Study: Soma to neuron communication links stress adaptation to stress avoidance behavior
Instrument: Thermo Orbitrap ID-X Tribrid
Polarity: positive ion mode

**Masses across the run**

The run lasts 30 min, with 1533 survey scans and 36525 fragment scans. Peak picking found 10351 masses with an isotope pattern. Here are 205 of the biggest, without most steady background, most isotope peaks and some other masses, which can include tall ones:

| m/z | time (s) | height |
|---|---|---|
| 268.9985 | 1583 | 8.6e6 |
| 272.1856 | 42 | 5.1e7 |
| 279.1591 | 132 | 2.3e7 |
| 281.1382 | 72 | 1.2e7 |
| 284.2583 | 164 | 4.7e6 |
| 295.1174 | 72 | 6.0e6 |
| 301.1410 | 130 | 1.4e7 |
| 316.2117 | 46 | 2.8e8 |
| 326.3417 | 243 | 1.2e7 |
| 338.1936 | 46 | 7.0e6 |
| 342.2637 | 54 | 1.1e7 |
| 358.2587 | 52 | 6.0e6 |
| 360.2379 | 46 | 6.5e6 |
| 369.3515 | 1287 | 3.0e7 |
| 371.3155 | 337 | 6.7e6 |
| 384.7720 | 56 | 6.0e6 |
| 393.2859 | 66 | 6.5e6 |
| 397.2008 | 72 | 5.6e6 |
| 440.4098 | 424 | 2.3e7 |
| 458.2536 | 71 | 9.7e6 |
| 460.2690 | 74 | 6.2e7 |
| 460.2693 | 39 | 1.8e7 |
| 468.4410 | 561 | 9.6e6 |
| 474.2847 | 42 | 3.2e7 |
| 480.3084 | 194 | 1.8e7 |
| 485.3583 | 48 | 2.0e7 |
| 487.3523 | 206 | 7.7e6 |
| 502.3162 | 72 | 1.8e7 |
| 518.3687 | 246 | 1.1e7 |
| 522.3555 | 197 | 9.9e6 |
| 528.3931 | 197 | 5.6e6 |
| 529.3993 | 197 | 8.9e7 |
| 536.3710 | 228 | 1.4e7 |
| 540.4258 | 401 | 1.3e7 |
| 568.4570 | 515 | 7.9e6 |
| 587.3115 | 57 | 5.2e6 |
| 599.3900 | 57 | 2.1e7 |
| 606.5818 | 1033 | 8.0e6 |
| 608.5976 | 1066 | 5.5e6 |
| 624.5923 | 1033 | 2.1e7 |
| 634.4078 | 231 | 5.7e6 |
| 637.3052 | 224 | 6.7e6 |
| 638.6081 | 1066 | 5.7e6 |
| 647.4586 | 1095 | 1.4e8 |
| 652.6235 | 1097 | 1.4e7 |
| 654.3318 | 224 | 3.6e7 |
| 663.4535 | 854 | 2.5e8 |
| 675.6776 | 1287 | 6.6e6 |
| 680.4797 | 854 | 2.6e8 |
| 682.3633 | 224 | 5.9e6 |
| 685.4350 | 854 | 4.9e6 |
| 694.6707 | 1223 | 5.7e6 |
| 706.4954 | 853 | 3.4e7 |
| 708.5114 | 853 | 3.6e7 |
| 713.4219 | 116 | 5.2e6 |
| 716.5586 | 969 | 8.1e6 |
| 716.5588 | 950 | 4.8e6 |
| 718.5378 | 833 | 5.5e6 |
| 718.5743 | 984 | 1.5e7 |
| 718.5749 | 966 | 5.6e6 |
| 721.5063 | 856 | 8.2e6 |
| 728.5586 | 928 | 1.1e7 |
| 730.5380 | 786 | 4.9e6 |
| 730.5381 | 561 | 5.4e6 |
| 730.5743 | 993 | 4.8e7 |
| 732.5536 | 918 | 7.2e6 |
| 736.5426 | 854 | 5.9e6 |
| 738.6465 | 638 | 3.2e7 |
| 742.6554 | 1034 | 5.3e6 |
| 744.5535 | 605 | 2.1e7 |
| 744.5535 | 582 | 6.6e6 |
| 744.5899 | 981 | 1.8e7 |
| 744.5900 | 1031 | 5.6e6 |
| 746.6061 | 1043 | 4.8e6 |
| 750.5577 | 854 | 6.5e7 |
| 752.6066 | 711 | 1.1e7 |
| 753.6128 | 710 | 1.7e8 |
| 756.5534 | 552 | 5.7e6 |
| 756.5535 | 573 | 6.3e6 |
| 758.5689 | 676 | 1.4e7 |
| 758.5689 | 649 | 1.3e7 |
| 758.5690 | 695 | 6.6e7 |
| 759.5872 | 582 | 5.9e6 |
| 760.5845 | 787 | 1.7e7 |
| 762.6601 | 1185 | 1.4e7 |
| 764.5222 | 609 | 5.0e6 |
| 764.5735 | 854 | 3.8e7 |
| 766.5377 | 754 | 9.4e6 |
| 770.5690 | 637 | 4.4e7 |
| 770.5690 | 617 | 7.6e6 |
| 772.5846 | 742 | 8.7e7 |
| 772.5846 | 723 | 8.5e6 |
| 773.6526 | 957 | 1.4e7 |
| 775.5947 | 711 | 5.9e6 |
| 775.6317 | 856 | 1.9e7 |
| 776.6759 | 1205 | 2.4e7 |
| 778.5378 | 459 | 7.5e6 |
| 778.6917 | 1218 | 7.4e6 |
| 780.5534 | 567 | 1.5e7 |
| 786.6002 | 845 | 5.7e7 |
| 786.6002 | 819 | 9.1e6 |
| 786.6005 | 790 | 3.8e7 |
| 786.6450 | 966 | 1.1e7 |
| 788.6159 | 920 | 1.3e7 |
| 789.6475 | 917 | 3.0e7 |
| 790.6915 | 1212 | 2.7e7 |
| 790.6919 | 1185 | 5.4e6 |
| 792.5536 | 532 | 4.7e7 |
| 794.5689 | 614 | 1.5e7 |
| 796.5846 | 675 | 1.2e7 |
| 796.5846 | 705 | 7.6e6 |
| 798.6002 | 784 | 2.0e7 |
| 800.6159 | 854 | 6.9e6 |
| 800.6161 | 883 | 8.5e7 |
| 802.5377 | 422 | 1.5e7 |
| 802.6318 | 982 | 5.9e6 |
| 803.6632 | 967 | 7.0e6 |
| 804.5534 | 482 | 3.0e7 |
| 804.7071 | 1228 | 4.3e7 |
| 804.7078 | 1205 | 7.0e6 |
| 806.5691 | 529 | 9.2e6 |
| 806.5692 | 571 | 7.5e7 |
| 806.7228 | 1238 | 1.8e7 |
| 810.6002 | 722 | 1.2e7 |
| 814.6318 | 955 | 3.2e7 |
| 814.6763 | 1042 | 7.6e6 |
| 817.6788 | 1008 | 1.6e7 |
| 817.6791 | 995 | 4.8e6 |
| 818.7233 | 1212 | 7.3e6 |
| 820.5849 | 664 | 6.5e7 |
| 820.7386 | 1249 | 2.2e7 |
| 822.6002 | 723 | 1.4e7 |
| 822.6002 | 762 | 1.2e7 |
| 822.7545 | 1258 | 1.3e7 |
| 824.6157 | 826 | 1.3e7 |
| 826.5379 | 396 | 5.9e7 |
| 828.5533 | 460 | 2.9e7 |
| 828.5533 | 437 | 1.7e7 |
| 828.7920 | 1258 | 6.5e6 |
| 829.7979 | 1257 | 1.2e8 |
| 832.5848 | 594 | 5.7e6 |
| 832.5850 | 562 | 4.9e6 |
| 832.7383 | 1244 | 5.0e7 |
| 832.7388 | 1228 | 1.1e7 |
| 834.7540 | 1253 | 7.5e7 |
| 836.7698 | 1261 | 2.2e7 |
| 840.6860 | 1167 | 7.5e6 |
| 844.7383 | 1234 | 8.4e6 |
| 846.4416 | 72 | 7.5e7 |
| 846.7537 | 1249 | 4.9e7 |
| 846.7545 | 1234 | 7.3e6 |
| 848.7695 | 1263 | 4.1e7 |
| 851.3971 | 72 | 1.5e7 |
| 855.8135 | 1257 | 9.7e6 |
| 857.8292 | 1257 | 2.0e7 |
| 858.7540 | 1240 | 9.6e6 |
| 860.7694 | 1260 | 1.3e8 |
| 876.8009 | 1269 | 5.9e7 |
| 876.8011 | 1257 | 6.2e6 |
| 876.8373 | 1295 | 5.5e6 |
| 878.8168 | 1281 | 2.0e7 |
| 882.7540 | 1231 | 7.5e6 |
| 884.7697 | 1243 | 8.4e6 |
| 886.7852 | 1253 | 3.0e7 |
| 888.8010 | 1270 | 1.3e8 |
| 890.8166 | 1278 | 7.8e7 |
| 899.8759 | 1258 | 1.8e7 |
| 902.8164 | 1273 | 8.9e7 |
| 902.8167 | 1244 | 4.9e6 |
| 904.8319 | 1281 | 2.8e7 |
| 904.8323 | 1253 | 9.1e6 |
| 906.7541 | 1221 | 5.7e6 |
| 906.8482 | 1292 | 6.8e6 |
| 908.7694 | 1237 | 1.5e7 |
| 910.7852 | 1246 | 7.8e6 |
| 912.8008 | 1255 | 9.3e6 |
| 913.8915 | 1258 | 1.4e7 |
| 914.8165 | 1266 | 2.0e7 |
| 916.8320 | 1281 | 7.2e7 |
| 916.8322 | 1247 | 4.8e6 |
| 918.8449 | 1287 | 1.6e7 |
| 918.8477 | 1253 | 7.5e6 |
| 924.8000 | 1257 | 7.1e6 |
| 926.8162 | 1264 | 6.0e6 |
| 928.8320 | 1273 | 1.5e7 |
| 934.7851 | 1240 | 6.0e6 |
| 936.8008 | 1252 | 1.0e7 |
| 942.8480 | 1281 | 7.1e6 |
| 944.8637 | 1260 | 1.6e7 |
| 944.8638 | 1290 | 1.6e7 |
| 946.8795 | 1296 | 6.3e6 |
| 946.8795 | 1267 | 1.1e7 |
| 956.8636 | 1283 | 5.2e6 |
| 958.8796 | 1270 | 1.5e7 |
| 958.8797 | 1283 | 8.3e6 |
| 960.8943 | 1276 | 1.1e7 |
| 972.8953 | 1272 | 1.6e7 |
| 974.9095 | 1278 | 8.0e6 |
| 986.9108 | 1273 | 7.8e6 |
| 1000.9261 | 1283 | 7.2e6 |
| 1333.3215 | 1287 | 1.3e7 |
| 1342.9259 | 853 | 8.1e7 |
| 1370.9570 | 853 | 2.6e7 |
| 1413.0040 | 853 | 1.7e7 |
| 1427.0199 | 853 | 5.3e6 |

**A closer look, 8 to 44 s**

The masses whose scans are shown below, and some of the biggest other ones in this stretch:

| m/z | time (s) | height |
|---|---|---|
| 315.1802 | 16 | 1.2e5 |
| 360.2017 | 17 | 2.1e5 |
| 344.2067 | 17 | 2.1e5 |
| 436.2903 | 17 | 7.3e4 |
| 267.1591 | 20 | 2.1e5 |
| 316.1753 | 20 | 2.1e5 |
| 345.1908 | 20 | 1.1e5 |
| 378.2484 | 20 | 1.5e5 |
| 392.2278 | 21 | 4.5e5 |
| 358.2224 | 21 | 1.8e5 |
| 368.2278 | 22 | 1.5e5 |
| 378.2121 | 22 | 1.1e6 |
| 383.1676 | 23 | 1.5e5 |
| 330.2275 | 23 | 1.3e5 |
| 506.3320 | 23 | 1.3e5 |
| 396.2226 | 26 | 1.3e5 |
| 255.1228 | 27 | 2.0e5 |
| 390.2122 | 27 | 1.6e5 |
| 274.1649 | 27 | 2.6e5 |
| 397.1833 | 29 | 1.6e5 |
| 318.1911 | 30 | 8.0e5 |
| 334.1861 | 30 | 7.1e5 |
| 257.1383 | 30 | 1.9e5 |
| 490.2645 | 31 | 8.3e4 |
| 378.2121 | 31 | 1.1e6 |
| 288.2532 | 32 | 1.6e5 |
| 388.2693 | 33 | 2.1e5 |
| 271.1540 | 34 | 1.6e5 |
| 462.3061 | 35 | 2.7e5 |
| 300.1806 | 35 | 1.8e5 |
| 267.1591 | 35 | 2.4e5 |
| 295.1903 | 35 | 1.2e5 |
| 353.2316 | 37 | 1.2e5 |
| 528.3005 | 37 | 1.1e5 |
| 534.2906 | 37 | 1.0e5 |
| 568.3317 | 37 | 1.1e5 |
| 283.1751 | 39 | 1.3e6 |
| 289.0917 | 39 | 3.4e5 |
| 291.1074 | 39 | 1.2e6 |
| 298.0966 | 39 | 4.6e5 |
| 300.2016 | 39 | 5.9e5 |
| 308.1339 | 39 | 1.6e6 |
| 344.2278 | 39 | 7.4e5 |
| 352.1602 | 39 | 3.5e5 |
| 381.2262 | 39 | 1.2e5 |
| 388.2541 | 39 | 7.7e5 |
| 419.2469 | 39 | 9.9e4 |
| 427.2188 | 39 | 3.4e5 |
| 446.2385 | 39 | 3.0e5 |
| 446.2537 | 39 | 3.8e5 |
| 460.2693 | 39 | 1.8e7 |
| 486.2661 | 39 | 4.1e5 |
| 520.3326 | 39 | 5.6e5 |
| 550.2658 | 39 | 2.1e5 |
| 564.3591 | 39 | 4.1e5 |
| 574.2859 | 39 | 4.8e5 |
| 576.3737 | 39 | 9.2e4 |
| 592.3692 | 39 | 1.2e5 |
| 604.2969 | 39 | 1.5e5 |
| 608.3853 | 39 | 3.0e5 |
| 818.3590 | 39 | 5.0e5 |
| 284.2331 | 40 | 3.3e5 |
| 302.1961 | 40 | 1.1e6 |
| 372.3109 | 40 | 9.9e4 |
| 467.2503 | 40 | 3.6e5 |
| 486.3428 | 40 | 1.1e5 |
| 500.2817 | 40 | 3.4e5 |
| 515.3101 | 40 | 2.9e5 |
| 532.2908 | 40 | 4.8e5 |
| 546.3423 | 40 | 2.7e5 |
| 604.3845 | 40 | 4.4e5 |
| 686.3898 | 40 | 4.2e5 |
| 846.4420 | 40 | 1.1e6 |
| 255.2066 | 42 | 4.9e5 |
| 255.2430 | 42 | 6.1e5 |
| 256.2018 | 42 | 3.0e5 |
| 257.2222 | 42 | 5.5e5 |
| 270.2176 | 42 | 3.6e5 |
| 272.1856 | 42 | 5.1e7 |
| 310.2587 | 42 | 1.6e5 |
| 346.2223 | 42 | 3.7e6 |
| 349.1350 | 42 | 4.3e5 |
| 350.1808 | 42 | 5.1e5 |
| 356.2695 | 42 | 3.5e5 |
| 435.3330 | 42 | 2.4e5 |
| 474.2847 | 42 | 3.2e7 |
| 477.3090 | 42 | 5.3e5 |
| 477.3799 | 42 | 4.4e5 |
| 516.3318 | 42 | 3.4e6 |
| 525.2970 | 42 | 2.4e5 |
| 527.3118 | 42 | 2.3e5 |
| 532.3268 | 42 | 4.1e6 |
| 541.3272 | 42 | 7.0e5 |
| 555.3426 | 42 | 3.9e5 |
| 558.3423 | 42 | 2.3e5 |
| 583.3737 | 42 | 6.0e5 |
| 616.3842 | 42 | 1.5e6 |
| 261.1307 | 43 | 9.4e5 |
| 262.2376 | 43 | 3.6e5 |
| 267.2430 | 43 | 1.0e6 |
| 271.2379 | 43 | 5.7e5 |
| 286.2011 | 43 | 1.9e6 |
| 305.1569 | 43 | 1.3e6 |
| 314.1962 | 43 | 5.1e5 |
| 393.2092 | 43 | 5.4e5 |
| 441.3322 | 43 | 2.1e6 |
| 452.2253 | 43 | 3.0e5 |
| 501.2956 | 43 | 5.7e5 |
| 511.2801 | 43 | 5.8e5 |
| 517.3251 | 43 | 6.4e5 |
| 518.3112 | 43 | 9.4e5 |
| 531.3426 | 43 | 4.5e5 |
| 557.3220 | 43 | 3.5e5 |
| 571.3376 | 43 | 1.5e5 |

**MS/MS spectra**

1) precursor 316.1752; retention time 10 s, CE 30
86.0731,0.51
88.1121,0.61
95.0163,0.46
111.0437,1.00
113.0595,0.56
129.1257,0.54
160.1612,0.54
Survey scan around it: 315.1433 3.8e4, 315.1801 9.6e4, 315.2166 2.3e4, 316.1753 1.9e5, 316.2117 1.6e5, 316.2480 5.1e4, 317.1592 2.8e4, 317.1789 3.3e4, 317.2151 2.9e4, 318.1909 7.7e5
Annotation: Ion formula probably C15H26NO6+. A better scan would help confirm this. The spectrum may be mixed.
Peak assignments: 88.1121 C5H14N+; 111.0437 C6H7O2+; 113.0595 C6H9O2+

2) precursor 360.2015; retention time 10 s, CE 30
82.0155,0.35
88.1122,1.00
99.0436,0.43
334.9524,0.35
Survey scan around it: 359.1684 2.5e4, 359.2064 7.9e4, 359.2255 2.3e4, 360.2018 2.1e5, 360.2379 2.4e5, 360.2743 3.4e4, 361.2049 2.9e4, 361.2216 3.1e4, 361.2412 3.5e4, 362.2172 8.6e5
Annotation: Ion formula probably C17H30NO7+. A better scan would help confirm this. The spectrum may be mixed.
Peak assignments: 88.1122 C5H14N+; 99.0436 C5H7O2+

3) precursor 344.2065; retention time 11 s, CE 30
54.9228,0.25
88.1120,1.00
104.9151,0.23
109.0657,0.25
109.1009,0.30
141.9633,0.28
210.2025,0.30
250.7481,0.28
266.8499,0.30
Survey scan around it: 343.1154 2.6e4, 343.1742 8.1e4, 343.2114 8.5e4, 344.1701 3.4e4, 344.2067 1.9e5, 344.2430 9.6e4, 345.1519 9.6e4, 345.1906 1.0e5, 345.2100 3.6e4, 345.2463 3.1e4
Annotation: Ion formula probably C17H30NO6+. A better scan would help confirm this. Some main peaks are unassigned, so the spectrum may be mixed. The spectrum may be mixed.

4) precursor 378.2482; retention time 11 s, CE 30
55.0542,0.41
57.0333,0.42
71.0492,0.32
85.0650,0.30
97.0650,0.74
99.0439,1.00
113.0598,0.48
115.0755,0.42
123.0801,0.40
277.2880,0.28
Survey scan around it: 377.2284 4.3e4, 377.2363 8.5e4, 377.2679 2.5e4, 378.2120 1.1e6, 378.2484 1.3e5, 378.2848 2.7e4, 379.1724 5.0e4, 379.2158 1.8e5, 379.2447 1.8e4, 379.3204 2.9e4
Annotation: Ion C18H36NO7+, likely [M+NH4]+ of C18H32O7; structure open. The spectrum may be mixed.
Peak assignments: 55.0542 C4H7+; 57.0333 C3H5O+; 71.0492 C4H7O+; 85.0650 C5H9O+; 97.0650 C6H9O+; 99.0439 C5H7O2+; 113.0598 C6H9O2+; 115.0755 C6H11O2+; 123.0801 C8H11O+

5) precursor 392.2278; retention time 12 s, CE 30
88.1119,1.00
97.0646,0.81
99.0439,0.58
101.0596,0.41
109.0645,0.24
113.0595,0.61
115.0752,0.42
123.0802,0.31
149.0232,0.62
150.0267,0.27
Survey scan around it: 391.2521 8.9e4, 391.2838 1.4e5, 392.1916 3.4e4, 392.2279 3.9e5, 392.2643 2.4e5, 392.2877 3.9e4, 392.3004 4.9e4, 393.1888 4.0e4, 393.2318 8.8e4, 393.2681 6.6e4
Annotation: Ion formula C18H34NO8+; adduct and structure open.
Peak assignments: 97.0646 C6H9O+; 99.0439 C5H7O2+; 101.0596 C5H9O2+; 109.0645 C7H9O+; 113.0595 C6H9O2+; 115.0752 C6H11O2+; 123.0802 C8H11O+; 149.0232 C8H5O3+

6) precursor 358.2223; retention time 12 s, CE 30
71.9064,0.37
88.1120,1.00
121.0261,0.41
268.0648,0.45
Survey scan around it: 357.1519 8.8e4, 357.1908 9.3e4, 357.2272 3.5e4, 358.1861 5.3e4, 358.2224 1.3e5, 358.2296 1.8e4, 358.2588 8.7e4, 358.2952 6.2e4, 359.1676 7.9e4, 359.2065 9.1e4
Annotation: Ion formula probably C18H32NO6+. A better scan would help confirm this. Some main peaks are unassigned, so the spectrum may be mixed. The spectrum may be mixed.

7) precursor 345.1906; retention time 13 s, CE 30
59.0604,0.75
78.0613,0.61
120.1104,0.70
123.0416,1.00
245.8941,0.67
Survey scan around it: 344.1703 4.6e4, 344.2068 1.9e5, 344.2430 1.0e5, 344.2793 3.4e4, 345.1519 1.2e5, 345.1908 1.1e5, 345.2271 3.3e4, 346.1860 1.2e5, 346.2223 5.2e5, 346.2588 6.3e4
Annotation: Ion formula C17H29O7+; adduct and structure open. A better scan would help confirm this. Some main peaks are unassigned, so the spectrum may be mixed. The spectrum may be mixed.

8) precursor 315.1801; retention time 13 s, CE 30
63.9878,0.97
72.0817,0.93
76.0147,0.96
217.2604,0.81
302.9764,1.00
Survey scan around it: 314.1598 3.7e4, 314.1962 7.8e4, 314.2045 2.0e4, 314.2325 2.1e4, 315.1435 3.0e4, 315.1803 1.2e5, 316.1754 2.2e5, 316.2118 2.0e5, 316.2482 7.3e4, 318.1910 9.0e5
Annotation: Ion formula probably C16H27O6+. Another ion of the same compound would help confirm this. Some main peaks are unassigned, so the spectrum may be mixed.

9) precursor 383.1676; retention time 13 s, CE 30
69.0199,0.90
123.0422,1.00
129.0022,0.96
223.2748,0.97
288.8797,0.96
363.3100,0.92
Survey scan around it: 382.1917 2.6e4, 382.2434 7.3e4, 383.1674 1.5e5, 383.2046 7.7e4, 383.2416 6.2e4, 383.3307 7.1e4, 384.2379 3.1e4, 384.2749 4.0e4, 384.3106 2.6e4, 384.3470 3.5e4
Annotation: Ion formula probably C17H28NaO8+. Another ion of the same compound would help confirm this. The spectrum may be mixed.

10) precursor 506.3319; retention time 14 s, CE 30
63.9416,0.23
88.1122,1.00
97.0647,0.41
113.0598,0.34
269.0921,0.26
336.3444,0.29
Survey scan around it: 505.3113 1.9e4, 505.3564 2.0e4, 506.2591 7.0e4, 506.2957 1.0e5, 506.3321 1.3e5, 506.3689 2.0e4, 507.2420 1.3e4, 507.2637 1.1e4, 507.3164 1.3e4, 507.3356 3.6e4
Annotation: Small ions: 113.0598 C6H9O2+, 97.0647 C6H9O+, 88.1122 C5H14N+. No confident formula. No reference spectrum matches. The spectrum may be mixed.

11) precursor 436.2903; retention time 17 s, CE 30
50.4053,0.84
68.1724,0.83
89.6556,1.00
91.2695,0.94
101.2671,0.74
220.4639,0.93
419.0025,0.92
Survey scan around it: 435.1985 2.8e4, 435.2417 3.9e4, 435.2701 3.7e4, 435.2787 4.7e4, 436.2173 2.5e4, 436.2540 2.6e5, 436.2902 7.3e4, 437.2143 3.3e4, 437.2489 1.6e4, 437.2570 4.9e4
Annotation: Ion formula probably C21H42NO8+. Another ion of the same compound would help confirm this. Some main peaks are unassigned, so the spectrum may be mixed. The spectrum may be mixed.

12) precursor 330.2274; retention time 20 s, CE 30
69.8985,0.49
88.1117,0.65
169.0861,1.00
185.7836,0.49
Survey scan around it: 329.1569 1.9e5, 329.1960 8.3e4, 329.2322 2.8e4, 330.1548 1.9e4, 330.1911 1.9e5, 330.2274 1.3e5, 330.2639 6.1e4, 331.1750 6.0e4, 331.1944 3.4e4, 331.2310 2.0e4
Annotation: Ion formula C17H32NO5+; adduct and structure open.
Peak assignments: 88.1117 C5H14N+; 169.0861 C9H13O3+

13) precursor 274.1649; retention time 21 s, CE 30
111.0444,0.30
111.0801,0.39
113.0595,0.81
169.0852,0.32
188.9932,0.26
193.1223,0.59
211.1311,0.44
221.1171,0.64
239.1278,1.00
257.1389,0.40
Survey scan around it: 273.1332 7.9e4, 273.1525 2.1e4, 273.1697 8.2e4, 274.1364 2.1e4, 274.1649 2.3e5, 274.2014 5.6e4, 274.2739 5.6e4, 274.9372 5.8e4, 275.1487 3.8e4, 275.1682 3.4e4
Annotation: Ion C13H24NO5+, likely [M+NH4]+ of C13H20O5; structure open.
Peak assignments: 111.0444 C6H7O2+; 111.0801 C7H11O+; 113.0595 C6H9O2+; 169.0852 C9H13O3+; 193.1223 C12H17O2+; 221.1171 C13H17O3+; 239.1278 C13H19O4+; 257.1389 C13H21O5+

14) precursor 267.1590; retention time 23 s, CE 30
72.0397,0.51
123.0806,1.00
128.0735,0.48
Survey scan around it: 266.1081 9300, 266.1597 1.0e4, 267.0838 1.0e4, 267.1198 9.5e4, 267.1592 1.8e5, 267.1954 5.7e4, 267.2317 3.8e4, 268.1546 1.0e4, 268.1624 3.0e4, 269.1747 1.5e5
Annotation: Ion formula C15H23O4+; adduct and structure open.
Peak assignments: 123.0806 C8H11O+

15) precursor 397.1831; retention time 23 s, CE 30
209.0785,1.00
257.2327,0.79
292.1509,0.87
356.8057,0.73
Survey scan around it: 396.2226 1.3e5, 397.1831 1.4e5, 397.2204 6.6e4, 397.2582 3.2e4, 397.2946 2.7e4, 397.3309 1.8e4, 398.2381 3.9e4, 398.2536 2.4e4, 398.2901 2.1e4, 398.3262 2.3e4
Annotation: Ion C18H30NaO8+, likely [M+Na]+ of C18H30O8; structure open. Another ion of the same compound would help confirm this.
Peak assignments: 209.0785 C9H14NaO4+

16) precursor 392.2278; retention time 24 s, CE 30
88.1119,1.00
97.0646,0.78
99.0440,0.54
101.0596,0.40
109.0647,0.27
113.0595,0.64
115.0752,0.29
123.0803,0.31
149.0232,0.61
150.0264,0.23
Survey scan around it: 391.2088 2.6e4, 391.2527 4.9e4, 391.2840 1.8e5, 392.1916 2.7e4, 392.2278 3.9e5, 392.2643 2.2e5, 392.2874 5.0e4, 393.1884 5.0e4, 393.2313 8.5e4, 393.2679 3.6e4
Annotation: Ion formula C18H34NO8+; adduct and structure open.
Peak assignments: 97.0646 C6H9O+; 99.0440 C5H7O2+; 101.0596 C5H9O2+; 109.0647 C7H9O+; 113.0595 C6H9O2+; 115.0752 C6H11O2+; 123.0803 C8H11O+; 149.0232 C8H5O3+

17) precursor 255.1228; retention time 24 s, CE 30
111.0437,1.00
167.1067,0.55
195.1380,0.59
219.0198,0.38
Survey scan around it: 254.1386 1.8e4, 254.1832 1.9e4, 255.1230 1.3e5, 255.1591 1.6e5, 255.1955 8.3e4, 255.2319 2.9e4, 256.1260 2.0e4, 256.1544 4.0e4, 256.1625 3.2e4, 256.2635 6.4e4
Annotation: Ion formula C13H19O5+; adduct and structure open. Another ion of the same compound would help confirm this.
Peak assignments: 111.0437 C6H7O2+; 167.1067 C10H15O2+

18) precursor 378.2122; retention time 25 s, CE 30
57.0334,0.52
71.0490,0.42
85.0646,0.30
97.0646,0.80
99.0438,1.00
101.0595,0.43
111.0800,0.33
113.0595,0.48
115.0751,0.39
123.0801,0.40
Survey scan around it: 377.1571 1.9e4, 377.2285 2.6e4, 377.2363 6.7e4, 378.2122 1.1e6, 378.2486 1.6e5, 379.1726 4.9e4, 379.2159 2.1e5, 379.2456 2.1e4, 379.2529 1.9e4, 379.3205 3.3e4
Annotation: Ion formula C17H32NO8+; adduct and structure open.
Peak assignments: 57.0334 C3H5O+; 71.0490 C4H7O+; 85.0646 C5H9O+; 97.0646 C6H9O+; 99.0438 C5H7O2+; 101.0595 C5H9O2+; 111.0800 C7H11O+; 113.0595 C6H9O2+; 115.0751 C6H11O2+; 123.0801 C8H11O+

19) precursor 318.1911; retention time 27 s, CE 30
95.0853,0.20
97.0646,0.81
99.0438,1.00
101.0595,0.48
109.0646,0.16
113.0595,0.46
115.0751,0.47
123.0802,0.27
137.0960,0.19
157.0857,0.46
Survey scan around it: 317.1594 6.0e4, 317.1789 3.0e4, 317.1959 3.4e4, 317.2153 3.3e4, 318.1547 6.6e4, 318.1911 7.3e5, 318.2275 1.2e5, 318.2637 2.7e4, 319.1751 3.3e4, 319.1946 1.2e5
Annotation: Ion formula C15H28NO6+; adduct and structure open.
Peak assignments: 95.0853 C7H11+; 97.0646 C6H9O+; 99.0438 C5H7O2+; 101.0595 C5H9O2+; 109.0646 C7H9O+; 113.0595 C6H9O2+; 115.0751 C6H11O2+; 123.0802 C8H11O+; 137.0960 C9H13O+; 157.0857 C8H13O3+

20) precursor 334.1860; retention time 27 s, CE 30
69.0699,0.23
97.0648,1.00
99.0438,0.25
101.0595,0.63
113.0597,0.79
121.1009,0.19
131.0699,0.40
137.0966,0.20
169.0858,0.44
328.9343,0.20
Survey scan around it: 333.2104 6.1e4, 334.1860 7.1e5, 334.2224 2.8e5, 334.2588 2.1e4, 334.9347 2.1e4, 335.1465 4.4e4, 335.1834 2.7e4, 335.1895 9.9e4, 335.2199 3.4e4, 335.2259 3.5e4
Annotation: Ion formula C15H28NO7+; adduct and structure open.
Peak assignments: 69.0699 C5H9+; 97.0648 C6H9O+; 99.0438 C5H7O2+; 101.0595 C5H9O2+; 113.0597 C6H9O2+; 121.1009 C9H13+; 131.0699 C6H11O3+; 137.0966 C9H13O+; 169.0858 C9H13O3+

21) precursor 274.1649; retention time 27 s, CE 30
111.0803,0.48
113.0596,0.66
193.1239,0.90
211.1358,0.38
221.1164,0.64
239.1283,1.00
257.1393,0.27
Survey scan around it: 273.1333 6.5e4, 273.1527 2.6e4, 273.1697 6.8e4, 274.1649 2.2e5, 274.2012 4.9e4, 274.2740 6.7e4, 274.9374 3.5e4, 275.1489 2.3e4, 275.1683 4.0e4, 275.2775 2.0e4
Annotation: Ion C13H24NO5+, likely [M+NH4]+ of C13H20O5; structure open.
Ranked candidates for C13H20O5 [M+NH4]+: CC1CC(C)(C2OC(=O)C(C)C(O)C2C)OC1=O (0.20); CC(=O)C1(C)CC2(O)CC(C)(C(C)=O)OC2(C)O1 (0.08); other (0.72)
Peak assignments: 111.0803 C7H11O+; 113.0596 C6H9O2+; 221.1164 C13H17O3+; 239.1283 C13H19O4+

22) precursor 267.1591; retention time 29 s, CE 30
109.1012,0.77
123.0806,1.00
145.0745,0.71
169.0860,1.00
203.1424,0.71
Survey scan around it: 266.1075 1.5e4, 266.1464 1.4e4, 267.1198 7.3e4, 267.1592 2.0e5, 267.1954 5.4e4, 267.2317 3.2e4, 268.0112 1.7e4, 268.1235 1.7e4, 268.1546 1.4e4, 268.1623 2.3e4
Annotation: Ion formula C15H23O4+; adduct and structure open.
Peak assignments: 109.1012 C8H13+; 123.0806 C8H11O+; 169.0860 C9H13O3+; 203.1424 C14H19O+

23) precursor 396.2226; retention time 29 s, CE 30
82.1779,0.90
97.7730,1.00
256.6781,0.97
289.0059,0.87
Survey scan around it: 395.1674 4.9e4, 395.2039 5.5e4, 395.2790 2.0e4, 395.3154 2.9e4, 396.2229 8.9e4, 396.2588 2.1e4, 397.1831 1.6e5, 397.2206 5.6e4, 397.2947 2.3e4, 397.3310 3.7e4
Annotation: Ion formula probably C17H34NO9+. Another ion of the same compound would help confirm this. Some main peaks are unassigned, so the spectrum may be mixed.

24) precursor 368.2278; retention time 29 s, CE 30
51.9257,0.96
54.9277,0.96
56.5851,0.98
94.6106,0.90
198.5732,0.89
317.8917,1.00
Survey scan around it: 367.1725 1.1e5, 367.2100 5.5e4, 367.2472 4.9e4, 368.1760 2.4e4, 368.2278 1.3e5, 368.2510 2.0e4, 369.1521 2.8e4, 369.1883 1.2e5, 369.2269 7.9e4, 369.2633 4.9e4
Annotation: Ion formula probably C16H34NO8+. Another ion of the same compound would help confirm this. Some main peaks are unassigned, so the spectrum may be mixed.

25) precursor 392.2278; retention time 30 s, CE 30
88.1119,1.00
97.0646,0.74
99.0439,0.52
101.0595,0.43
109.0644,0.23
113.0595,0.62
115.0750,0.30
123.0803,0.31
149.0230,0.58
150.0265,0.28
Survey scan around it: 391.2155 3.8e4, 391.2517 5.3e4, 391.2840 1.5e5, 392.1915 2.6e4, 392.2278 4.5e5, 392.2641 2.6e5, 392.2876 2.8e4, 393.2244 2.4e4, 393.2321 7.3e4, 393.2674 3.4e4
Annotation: Ion formula C18H34NO8+; adduct and structure open.
Peak assignments: 97.0646 C6H9O+; 99.0439 C5H7O2+; 101.0595 C5H9O2+; 109.0644 C7H9O+; 113.0595 C6H9O2+; 115.0750 C6H11O2+; 123.0803 C8H11O+; 149.0230 C8H5O3+

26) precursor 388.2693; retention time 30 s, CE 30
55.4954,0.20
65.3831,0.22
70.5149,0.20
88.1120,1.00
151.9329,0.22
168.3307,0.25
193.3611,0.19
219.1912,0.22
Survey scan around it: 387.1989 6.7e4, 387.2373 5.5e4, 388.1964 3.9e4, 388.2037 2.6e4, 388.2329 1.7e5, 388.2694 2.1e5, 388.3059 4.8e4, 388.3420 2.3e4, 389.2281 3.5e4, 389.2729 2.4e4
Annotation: Ion formula probably C20H38NO6+. A better scan would help confirm this. Some main peaks are unassigned, so the spectrum may be mixed. The spectrum may be mixed.

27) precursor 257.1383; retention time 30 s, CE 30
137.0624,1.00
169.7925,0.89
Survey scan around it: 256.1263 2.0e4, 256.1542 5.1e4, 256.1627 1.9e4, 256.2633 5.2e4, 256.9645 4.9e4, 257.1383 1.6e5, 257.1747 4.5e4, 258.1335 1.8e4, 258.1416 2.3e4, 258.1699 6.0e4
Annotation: Ion formula probably C13H21O5+. Another ion of the same compound would help confirm this. Some main peaks are unassigned, so the spectrum may be mixed.

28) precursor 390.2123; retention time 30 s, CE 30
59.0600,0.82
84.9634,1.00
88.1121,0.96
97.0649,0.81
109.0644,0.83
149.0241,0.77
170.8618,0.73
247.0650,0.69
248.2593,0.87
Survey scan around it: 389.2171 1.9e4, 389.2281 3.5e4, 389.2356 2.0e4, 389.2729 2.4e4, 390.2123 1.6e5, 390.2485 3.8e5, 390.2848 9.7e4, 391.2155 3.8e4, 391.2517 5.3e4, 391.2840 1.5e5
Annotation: Ion formula probably C18H32NO8+. A better scan would help confirm this. Some main peaks are unassigned, so the spectrum may be mixed. The spectrum may be mixed.

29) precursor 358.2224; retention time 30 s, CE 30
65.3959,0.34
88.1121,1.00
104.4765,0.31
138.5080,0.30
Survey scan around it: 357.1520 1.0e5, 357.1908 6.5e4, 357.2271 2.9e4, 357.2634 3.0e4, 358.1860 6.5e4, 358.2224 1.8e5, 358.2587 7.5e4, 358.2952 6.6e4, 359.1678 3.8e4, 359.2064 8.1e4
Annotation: Ion formula probably C18H32NO6+. A better scan would help confirm this. The spectrum may be mixed.
Peak assignments: 88.1121 C5H14N+

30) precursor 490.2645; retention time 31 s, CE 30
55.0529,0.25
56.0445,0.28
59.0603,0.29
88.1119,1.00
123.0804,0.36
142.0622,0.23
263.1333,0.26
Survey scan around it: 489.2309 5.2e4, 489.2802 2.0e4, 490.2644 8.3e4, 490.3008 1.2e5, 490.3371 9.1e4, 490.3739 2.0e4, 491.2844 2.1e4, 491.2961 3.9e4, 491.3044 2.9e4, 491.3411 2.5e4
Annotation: Small ions: 123.0804 C8H11O+, 88.1119 C5H14N+, 59.0603 C2H7N2+. No confident formula. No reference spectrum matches. The spectrum may be mixed.

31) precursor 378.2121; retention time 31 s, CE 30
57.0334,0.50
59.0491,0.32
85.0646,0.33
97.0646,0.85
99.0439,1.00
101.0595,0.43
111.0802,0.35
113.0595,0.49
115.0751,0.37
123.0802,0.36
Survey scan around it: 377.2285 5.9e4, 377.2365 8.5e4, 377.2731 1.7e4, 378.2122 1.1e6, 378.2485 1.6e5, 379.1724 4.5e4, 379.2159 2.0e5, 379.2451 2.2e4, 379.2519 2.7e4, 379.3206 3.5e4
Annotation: Ion formula C17H32NO8+; adduct and structure open.
Peak assignments: 57.0334 C3H5O+; 59.0491 C3H7O+; 85.0646 C5H9O+; 97.0646 C6H9O+; 99.0439 C5H7O2+; 101.0595 C5H9O2+; 111.0802 C7H11O+; 113.0595 C6H9O2+; 115.0751 C6H11O2+; 123.0802 C8H11O+

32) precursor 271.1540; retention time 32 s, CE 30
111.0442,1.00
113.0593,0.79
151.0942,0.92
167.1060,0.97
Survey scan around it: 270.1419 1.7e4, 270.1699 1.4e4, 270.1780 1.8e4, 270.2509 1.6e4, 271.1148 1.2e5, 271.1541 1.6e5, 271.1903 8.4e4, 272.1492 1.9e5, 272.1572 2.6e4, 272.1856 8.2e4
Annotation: Ion formula C14H23O5+; adduct and structure open. Another ion of the same compound would help confirm this.
Peak assignments: 111.0442 C6H7O2+; 113.0593 C6H9O2+; 167.1060 C10H15O2+

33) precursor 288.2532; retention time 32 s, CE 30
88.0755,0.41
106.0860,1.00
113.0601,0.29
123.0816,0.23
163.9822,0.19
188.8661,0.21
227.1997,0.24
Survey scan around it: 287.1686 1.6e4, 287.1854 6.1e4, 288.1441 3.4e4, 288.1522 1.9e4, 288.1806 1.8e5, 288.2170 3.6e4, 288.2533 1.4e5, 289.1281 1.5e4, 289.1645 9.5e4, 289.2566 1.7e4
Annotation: Lauryl diethanolamide, CCCCCCCCCCCC(=O)N(CCO)CCO or a close isomer (C16H33NO3, [M+H]+). Likely class: Fatty Acyls.
Ranked candidates for C16H33NO3 [M+H]+: Lauryl diethanolamide, CCCCCCCCCCCC(=O)N(CCO)CCO (0.15); other (0.85)
Peak assignments: 88.0755 C4H10NO+; 106.0860 C4H12NO2+; 113.0601 C6H9O2+; 227.1997 C14H27O2+

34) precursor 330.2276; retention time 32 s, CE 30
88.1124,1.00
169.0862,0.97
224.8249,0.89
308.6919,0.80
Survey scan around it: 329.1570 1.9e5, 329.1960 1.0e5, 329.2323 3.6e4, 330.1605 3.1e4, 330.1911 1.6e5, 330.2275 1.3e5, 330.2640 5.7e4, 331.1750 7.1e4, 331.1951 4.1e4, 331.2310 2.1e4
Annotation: Ion formula C17H32NO5+; adduct and structure open.
Peak assignments: 88.1124 C5H14N+; 169.0862 C9H13O3+

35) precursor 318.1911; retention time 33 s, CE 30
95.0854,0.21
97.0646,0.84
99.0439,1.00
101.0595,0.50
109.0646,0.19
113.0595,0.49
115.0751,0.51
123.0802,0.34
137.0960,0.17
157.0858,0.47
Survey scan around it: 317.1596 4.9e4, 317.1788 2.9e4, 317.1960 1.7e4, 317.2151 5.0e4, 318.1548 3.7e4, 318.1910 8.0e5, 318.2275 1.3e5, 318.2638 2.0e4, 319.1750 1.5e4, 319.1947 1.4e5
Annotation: Ion formula C15H28NO6+; adduct and structure open.
Peak assignments: 95.0854 C7H11+; 97.0646 C6H9O+; 99.0439 C5H7O2+; 101.0595 C5H9O2+; 109.0646 C7H9O+; 113.0595 C6H9O2+; 115.0751 C6H11O2+; 123.0802 C8H11O+; 137.0960 C9H13O+; 157.0858 C8H13O3+

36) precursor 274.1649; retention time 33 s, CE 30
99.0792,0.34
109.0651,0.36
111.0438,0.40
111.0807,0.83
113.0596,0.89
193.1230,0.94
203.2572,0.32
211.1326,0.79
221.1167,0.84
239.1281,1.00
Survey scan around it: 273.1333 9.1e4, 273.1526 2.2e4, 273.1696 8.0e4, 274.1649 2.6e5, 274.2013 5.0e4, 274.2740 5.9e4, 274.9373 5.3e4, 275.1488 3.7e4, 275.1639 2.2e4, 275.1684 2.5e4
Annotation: Ion C13H24NO5+, likely [M+NH4]+ of C13H20O5; structure open.
Ranked candidates for C13H20O5 [M+NH4]+: CC1CC(C)(C2OC(=O)C(C)C(O)C2C)OC1=O (0.19); CC(=O)C1(C)CC2(O)CC(C)(C(C)=O)OC2(C)O1 (0.08); other (0.73)
Peak assignments: 109.0651 C7H9O+; 111.0438 C6H7O2+; 111.0807 C7H11O+; 113.0596 C6H9O2+; 193.1230 C12H17O2+; 211.1326 C12H19O3+; 221.1167 C13H17O3+; 239.1281 C13H19O4+

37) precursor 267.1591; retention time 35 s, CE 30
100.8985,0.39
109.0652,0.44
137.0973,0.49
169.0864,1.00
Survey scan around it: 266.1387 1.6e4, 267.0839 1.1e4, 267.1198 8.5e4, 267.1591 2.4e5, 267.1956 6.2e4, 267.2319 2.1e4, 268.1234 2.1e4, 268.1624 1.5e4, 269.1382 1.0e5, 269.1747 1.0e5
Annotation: Ion formula C15H23O4+; adduct and structure open.
Peak assignments: 109.0652 C7H9O+; 169.0864 C9H13O3+

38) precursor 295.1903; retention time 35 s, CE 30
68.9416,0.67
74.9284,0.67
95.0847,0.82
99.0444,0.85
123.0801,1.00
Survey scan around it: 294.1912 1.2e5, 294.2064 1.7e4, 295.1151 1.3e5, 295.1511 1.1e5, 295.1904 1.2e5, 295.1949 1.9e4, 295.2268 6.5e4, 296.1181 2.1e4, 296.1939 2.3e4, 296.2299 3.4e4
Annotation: Ion formula C17H27O4+; adduct and structure open.
Ranked candidates for C17H26O4 [M+H]+: Phytuberin, CC(=O)OC(C)(C)C1CCC2(C)COC3(C)C=COC23C1 (0.13); CCC1OC(=O)C(C)C(=O)C(C)CC(C)C(=O)C=CC1C (0.07); 6-decyl-4-methoxy-2-oxopyran-3-carbaldehyde, CCCCCCCCCCc1cc(OC)c(C=O)c(=O)o1 (0.07); other (0.73)
Peak assignments: 95.0847 C7H11+; 99.0444 C5H7O2+; 123.0801 C8H11O+

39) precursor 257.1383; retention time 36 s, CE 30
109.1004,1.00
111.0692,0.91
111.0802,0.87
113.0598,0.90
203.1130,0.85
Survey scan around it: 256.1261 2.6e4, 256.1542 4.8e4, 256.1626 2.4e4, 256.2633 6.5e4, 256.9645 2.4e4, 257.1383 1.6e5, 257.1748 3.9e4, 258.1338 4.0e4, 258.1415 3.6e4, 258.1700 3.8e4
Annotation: Ion formula C13H21O5+; adduct and structure open. Another ion of the same compound would help confirm this.
Peak assignments: 109.1004 C8H13+; 111.0802 C7H11O+; 113.0598 C6H9O2+

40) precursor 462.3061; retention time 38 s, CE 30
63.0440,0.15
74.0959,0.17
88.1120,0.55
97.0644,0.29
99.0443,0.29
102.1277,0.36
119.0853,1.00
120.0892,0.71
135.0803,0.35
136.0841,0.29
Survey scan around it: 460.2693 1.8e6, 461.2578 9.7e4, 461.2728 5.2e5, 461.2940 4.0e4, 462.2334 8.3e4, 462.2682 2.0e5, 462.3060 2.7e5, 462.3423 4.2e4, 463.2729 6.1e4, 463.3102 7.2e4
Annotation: Small ions: 135.0803 C9H11O+, 119.0853 C9H11+, 102.1277 C6H16N+, 99.0443 C5H7O2+, 97.0644 C6H9O+, 88.1120 C5H14N+, 74.0959 C4H12N+, 63.0440 C2H7O2+. No confident formula. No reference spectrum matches. The spectrum may be mixed.

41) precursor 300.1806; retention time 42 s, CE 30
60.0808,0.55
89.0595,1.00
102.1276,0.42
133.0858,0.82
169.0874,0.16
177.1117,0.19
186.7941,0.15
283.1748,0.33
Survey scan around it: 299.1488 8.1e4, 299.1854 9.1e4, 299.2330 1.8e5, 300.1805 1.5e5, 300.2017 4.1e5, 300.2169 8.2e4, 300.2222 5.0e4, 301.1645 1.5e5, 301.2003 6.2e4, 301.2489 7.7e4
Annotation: Ion formula C15H26NO5+; adduct and structure open.
Peak assignments: 60.0808 C3H10N+; 89.0595 C4H9O2+; 102.1276 C6H16N+; 133.0858 C6H13O3+; 169.0874 C12H11N+•; 177.1117 C8H17O4+

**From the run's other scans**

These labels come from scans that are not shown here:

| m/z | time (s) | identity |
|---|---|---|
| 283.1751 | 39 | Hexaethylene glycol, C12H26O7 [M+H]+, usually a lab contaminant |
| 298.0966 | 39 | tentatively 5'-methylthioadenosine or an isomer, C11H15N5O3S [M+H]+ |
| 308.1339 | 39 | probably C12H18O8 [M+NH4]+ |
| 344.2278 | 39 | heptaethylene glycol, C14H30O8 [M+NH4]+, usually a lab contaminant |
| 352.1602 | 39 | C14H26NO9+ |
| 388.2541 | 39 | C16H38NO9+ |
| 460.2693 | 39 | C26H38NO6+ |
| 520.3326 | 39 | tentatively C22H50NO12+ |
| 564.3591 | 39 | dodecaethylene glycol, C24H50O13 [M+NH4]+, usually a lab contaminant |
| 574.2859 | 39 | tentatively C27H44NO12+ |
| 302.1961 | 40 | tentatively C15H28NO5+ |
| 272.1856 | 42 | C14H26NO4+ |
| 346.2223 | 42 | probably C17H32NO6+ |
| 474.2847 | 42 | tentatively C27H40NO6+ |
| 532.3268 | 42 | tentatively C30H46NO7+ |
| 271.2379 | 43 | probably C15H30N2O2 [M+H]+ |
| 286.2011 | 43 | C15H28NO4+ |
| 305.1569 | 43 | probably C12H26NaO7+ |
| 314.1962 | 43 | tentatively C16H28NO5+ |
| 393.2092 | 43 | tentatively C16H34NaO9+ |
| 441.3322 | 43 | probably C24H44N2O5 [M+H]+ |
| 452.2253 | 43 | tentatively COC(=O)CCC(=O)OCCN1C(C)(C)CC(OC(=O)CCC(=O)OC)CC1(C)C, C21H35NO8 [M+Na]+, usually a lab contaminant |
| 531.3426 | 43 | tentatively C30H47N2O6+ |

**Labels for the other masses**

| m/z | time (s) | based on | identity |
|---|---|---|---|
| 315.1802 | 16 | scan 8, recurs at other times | tentatively C16H27O6+ (the spectrum may be mixed) (perhaps background, or a peak's tail) |
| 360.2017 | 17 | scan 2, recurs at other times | tentatively C17H30NO7+ (the spectrum may be mixed) (perhaps background, or a peak's tail) |
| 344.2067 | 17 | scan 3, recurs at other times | tentatively C17H30NO6+ (the spectrum may be mixed) (perhaps background, or a peak's tail) |
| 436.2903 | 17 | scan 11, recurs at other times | tentatively C21H42NO8+ (the spectrum may be mixed) (perhaps background, or a peak's tail) |
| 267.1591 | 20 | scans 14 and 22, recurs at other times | C15H23O4+ (perhaps background, or a peak's tail) |
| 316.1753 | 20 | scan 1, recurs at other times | tentatively C15H26NO6+ (the spectrum may be mixed) (perhaps background, or a peak's tail) |
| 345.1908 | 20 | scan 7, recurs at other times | probably C17H29O7+ (the spectrum may be mixed) (perhaps background, or a peak's tail) |
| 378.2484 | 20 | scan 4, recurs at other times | probably C18H32O7 [M+NH4]+ (the spectrum may be mixed) (perhaps background, or a peak's tail) |
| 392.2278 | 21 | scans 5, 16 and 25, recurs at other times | C18H34NO8+ (perhaps background, or a peak's tail) |
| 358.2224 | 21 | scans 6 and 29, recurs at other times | tentatively C18H32NO6+ (the spectrum may be mixed) (perhaps background, or a peak's tail) |
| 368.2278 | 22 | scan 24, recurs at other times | tentatively C16H34NO8+ (the spectrum may be mixed) (perhaps background, or a peak's tail) |
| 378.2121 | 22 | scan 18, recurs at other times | C17H32NO8+ (perhaps background, or a peak's tail) |
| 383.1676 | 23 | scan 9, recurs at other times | tentatively C17H28NaO8+ (the spectrum may be mixed) (perhaps background, or a peak's tail) |
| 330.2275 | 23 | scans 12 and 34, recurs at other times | C17H32NO5+ (perhaps background, or a peak's tail) |
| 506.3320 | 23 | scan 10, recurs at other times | unassigned (perhaps background, or a peak's tail) |
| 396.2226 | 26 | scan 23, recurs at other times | tentatively C17H34NO9+ (the spectrum may be mixed) (perhaps background, or a peak's tail) |
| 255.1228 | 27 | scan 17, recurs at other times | probably C13H19O5+ (perhaps background, or a peak's tail) |
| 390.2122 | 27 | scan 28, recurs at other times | tentatively C18H32NO8+ (the spectrum may be mixed) (perhaps background, or a peak's tail) |
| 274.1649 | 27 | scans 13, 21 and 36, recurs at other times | probably C13H20O5 [M+NH4]+ (perhaps background, or a peak's tail) |
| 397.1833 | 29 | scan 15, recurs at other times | probably C18H30O8 [M+Na]+ (perhaps background, or a peak's tail) |
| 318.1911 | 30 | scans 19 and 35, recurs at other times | C15H28NO6+ (perhaps background, or a peak's tail) |
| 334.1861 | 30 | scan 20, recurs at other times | C15H28NO7+ (perhaps background, or a peak's tail) |
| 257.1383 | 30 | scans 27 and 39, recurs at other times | tentatively C13H21O5+ (the spectrum may be mixed) (perhaps background, or a peak's tail) |
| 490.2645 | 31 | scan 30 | unassigned |
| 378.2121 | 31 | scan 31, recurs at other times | C17H32NO8+ (perhaps background, or a peak's tail) |
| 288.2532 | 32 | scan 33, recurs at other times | Lauryl diethanolamide or an isomer, C16H33NO3 [M+H]+, usually a lab contaminant (perhaps background, or a peak's tail) |
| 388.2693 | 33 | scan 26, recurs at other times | tentatively C20H38NO6+ (the spectrum may be mixed) (perhaps background, or a peak's tail) |
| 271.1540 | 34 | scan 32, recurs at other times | probably C14H23O5+ (perhaps background, or a peak's tail) |
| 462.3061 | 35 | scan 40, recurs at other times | unassigned (perhaps background, or a peak's tail) |
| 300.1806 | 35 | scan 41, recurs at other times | C15H26NO5+ (perhaps background, or a peak's tail) |
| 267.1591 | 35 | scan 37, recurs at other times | C15H23O4+ (perhaps background, or a peak's tail) |
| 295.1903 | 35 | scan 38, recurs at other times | C17H27O4+ (perhaps background, or a peak's tail) |
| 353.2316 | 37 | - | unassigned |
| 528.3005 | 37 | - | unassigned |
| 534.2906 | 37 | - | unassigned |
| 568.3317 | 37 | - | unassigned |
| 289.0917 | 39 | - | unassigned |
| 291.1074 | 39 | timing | probably [M+H]+ of the molecule that gives 308.1339 (C12H18O8) |
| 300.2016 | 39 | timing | probably [M+NH4]+ of the molecule that gives 283.1751 (Hexaethylene glycol), usually a lab contaminant |
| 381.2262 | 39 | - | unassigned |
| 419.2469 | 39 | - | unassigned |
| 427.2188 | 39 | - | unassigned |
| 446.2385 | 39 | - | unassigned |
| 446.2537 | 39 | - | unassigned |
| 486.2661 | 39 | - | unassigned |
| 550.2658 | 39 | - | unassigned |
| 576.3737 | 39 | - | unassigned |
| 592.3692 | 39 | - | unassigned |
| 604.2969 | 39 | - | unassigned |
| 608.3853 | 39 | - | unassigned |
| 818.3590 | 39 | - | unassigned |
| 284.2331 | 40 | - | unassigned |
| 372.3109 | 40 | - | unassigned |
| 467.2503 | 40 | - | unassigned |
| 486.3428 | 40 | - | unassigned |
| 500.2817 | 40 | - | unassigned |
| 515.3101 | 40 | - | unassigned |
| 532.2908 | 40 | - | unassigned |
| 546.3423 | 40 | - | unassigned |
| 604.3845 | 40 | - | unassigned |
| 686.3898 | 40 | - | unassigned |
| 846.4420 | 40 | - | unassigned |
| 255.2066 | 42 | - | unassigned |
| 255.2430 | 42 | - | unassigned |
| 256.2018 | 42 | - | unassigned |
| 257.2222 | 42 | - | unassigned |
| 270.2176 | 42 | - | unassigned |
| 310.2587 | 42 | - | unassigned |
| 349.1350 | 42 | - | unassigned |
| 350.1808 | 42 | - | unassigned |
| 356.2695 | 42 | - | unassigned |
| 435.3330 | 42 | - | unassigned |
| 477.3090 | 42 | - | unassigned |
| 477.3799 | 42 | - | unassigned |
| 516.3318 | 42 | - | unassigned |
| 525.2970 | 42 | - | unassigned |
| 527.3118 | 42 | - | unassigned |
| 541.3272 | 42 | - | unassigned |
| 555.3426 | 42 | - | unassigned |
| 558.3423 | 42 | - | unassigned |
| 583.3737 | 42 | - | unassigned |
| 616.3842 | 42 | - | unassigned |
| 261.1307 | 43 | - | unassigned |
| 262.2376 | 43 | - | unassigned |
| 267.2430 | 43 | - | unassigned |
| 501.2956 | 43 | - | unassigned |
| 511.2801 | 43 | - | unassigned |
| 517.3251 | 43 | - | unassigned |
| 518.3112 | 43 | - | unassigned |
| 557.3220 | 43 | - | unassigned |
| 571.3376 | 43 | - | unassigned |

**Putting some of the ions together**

- At 39 s, 2 masses probably come from one molecule, Hexaethylene glycol (C12H26O7), usually a lab contaminant: 283.1751 [M+H]+ and 300.2016 [M+NH4]+.
- At 39 s, 2 masses probably come from one molecule, C12H18O8: 308.1339 [M+NH4]+ and 291.1074 [M+H]+.